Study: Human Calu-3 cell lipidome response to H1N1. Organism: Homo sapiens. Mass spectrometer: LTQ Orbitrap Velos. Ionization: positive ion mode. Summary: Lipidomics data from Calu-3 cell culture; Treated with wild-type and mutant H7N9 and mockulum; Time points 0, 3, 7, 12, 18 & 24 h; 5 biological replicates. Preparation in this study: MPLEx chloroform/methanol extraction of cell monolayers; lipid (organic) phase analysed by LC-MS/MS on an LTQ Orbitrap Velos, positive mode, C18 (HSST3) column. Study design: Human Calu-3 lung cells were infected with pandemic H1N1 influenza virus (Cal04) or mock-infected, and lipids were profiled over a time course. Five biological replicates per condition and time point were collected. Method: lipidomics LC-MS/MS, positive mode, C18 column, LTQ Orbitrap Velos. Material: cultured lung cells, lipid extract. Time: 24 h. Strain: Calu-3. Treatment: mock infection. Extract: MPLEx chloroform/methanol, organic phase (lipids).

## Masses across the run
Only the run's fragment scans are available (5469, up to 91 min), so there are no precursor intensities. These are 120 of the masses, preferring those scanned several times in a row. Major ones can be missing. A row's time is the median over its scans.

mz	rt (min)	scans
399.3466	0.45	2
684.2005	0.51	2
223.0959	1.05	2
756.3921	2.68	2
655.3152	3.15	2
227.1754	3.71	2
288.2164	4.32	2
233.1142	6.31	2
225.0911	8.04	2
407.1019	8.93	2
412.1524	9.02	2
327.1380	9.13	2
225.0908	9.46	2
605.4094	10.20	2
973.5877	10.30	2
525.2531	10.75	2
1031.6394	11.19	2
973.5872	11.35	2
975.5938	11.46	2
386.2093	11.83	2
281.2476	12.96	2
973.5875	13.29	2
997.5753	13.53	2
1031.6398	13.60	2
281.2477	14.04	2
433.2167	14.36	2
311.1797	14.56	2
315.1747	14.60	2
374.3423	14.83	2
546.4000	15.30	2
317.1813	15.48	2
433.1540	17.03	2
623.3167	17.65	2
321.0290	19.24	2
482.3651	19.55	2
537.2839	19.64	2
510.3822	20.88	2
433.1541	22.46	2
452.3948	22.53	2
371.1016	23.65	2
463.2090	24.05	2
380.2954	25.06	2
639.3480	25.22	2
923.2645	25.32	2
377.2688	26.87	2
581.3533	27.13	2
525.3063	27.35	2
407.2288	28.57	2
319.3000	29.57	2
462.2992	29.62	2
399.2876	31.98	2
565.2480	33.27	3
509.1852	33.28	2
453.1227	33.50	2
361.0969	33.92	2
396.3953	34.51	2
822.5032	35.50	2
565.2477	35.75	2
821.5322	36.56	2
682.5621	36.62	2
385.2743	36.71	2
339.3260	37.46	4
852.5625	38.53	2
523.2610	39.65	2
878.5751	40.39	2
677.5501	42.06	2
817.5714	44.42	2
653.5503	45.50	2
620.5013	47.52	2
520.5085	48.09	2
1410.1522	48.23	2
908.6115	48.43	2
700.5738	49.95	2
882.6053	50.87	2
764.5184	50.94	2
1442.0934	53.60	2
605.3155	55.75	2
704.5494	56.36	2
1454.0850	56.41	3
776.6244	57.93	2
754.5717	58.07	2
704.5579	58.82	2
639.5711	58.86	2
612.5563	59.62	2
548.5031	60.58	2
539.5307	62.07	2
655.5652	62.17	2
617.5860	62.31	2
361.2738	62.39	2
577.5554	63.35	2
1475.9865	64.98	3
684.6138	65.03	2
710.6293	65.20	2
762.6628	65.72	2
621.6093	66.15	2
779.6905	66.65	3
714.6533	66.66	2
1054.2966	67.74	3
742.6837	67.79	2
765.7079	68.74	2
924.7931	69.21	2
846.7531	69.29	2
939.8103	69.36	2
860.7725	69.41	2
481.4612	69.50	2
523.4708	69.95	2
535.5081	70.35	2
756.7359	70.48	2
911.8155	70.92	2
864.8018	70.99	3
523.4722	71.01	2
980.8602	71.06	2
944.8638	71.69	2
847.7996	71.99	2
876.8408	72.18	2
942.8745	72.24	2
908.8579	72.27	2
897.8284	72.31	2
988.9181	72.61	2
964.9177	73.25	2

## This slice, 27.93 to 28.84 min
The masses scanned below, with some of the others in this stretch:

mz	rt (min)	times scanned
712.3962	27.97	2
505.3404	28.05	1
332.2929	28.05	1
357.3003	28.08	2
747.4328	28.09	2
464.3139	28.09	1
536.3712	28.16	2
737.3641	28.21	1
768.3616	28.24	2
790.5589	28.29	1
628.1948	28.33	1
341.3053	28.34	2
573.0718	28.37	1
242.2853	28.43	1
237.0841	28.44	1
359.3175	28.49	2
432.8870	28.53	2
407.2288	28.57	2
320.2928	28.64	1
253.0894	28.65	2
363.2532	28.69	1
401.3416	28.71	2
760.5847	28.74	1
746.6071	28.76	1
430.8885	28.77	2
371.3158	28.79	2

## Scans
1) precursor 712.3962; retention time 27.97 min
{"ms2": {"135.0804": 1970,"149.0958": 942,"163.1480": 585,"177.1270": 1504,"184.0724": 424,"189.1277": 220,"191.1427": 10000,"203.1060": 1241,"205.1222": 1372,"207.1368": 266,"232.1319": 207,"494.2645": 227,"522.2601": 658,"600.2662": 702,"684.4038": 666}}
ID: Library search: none. No formula scored well. Low-mass fragments fit 163.1480 C12H19+, 135.0804 C9H11O+.

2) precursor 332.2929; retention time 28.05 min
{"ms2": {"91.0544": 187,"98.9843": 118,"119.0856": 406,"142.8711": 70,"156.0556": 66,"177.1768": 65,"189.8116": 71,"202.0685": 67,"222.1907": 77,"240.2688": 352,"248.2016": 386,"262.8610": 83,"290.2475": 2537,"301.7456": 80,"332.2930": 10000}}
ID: Ion formula probably C22H38NO+.

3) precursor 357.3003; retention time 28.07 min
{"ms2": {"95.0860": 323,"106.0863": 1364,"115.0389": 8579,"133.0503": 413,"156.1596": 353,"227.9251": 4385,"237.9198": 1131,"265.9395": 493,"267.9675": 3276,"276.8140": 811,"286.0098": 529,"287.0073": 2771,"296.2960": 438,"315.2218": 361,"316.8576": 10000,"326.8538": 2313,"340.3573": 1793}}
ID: Fragments: 133.0503 C5H9O4+, 115.0389 C5H7O3+. Ion formula probably C21H41O4+. Much of the strong signal is not assigned to this ion.

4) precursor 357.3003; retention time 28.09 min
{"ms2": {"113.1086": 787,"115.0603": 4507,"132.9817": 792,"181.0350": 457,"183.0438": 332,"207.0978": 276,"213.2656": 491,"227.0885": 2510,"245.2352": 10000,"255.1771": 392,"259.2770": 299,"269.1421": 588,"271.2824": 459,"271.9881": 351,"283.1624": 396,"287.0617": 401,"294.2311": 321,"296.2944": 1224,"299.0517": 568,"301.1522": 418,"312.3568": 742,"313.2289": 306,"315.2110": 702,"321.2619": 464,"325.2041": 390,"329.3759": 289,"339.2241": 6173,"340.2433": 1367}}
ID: Composition C21H41O4+; not identified further. A better scan would help confirm this. Much of the strong signal is not assigned to this ion.

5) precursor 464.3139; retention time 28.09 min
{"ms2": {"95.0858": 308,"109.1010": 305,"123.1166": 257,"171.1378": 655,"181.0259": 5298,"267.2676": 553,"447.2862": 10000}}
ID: Ion formula probably C23H47NO6P+.

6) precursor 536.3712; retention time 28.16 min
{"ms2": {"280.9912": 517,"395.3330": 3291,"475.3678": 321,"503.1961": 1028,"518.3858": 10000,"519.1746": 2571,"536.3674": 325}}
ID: Composition C27H55NO7P+; not identified further. A better scan would help confirm this. Much of the strong signal is not assigned to this ion.

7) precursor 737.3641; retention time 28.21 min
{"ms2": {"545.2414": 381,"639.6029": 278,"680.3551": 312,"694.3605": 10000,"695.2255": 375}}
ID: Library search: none. Ranked ion formulas (unconfirmed): C40H53N2O11+, score 0.10. Losses from the precursor: HNCO to 694.3605.

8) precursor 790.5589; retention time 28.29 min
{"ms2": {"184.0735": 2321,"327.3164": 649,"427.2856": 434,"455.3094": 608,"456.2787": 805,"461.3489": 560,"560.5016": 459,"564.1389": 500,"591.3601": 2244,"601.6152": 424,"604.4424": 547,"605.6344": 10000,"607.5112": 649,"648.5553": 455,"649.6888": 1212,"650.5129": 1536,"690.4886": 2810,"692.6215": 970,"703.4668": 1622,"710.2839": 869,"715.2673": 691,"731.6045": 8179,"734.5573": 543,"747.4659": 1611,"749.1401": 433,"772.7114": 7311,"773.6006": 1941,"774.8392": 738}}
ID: Ion formula probably C42H81NO10P+. Much of the strong signal is not assigned to this ion.

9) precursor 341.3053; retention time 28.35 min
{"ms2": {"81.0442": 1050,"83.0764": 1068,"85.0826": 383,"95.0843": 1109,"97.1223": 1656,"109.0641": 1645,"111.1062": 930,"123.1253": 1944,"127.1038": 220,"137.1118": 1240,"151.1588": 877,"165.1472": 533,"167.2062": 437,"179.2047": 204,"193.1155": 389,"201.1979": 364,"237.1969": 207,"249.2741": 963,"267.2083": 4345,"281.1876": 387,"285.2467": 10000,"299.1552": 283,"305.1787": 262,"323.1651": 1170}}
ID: Composition C21H41O3+; not identified further. A better scan would help confirm this.

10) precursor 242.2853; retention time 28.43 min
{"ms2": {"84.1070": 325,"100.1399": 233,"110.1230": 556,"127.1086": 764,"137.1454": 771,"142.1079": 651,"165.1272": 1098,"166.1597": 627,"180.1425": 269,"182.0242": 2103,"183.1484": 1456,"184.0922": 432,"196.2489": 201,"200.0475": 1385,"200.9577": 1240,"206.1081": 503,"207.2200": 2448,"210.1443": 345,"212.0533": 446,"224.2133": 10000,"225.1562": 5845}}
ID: Ion formula probably C16H36N+. A better scan would help confirm this. Much of the strong signal is not assigned to this ion.

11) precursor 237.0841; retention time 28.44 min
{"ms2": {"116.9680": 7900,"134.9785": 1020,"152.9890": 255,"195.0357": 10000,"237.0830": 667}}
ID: Probably not a sample metabolite as such: calcium adduct ion, CaC8H21O3S+.

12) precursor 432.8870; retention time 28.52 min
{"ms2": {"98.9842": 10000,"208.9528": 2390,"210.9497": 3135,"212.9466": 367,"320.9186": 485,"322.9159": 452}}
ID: Likely inorganic or metal-containing ion.

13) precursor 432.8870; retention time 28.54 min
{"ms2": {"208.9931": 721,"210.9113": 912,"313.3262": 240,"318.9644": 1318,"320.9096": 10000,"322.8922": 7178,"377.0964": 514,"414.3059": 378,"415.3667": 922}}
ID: Likely inorganic or metal-containing ion. A better scan would help confirm this.

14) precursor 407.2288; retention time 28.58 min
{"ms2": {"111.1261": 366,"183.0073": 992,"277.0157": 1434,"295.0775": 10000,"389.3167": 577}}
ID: Composition C20H39O4S2+; not identified further. A better scan would help confirm this. Much of the strong signal is not assigned to this ion.

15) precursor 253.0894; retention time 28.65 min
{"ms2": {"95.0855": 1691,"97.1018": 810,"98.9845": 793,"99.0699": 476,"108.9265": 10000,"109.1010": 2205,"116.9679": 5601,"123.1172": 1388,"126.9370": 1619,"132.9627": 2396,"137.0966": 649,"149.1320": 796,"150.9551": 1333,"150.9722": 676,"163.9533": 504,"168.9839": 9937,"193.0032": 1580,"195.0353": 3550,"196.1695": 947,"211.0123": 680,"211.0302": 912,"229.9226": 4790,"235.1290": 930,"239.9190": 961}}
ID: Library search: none. No formula scored well. Low-mass fragments fit 149.1320 C11H17+, 123.1172 C9H15+, 109.1010 C8H13+, 97.1018 C7H13+, 95.0855 C7H11+.

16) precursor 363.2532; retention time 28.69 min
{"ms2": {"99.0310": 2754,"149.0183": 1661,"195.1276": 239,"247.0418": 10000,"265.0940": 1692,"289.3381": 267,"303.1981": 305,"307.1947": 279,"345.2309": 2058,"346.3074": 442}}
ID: Ion formula probably C22H35O4+. A better scan would help confirm this. Much of the strong signal is not assigned to this ion.

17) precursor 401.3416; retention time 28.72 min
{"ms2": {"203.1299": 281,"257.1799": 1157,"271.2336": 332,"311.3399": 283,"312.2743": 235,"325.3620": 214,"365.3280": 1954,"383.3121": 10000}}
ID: Composition C27H45O2+; not identified further. A better scan would help confirm this. Much of the strong signal is not assigned to this ion.

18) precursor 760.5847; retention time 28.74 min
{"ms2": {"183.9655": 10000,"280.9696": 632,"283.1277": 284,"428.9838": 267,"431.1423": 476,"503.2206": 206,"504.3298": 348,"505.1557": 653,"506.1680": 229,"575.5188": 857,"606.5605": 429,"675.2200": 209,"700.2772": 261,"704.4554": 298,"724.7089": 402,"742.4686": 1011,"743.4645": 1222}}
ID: Ion formula probably C42H83NO8P+. A better scan would help confirm this.

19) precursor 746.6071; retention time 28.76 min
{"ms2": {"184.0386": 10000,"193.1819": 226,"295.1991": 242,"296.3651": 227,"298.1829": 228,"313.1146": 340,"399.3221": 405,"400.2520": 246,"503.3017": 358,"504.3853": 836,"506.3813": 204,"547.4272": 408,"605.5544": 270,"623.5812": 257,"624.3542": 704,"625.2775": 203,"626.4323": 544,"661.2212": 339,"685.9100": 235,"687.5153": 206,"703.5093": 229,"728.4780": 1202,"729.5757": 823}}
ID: Ion formula probably C42H85NO7P+. A better scan would help confirm this.

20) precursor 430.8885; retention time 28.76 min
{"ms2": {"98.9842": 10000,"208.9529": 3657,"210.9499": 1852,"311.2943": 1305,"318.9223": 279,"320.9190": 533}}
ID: Likely inorganic or metal-containing ion.

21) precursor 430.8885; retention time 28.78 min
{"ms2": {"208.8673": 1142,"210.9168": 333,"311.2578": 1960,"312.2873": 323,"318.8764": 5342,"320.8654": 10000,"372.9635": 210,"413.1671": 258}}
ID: Likely inorganic or metal-containing ion. A better scan would help confirm this.

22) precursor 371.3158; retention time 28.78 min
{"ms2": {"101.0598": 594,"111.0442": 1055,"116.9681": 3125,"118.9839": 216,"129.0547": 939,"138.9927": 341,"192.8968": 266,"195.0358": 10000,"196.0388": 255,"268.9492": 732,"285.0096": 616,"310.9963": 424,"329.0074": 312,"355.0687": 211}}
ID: Fragments: 129.0547 C6H9O3+, 111.0442 C6H7O2+, 101.0598 C5H9O2+. Composition C22H43O4+; not identified further. Much of the strong signal is not assigned to this ion.

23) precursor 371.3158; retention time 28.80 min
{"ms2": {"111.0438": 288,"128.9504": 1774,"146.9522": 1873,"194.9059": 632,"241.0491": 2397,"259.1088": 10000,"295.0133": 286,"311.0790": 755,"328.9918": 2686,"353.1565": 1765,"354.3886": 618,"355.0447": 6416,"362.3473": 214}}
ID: Composition C22H43O4+; not identified further. A better scan would help confirm this. Much of the strong signal is not assigned to this ion.

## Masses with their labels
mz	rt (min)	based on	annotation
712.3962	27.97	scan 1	unassigned
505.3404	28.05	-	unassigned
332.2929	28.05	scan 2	tentatively C22H38NO+
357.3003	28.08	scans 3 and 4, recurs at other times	tentatively C21H41O4+ (the spectrum may be mixed) (perhaps background, or a peak's tail)
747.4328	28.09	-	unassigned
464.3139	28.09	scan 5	tentatively C23H47NO6P+
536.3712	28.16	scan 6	probably C27H55NO7P+ (the spectrum may be mixed)
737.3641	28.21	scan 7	unassigned
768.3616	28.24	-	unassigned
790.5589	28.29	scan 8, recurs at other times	tentatively C42H81NO10P+ (the spectrum may be mixed) (perhaps background, or a peak's tail)
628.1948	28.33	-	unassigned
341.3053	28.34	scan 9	probably C21H41O3+
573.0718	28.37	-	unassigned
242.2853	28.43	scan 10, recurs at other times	tentatively C16H36N+ (the spectrum may be mixed) (perhaps background, or a peak's tail)
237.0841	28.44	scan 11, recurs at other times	probably a calcium adduct ion (perhaps background, or a peak's tail)
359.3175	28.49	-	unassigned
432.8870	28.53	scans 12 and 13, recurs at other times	probably an inorganic or metal-containing ion (perhaps background, or a peak's tail)
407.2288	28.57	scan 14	probably C20H39O4S2+ (the spectrum may be mixed)
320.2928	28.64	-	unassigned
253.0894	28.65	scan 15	unassigned
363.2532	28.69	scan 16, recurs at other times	tentatively C22H35O4+ (the spectrum may be mixed) (perhaps background, or a peak's tail)
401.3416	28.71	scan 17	probably C27H45O2+ (the spectrum may be mixed)
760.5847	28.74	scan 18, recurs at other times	tentatively C42H83NO8P+ (perhaps background, or a peak's tail)
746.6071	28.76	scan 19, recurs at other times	tentatively C42H85NO7P+ (perhaps background, or a peak's tail)
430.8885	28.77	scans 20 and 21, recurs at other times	probably an inorganic or metal-containing ion (perhaps background, or a peak's tail)
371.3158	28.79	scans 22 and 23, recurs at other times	probably C22H43O4+ (the spectrum may be mixed) (perhaps background, or a peak's tail)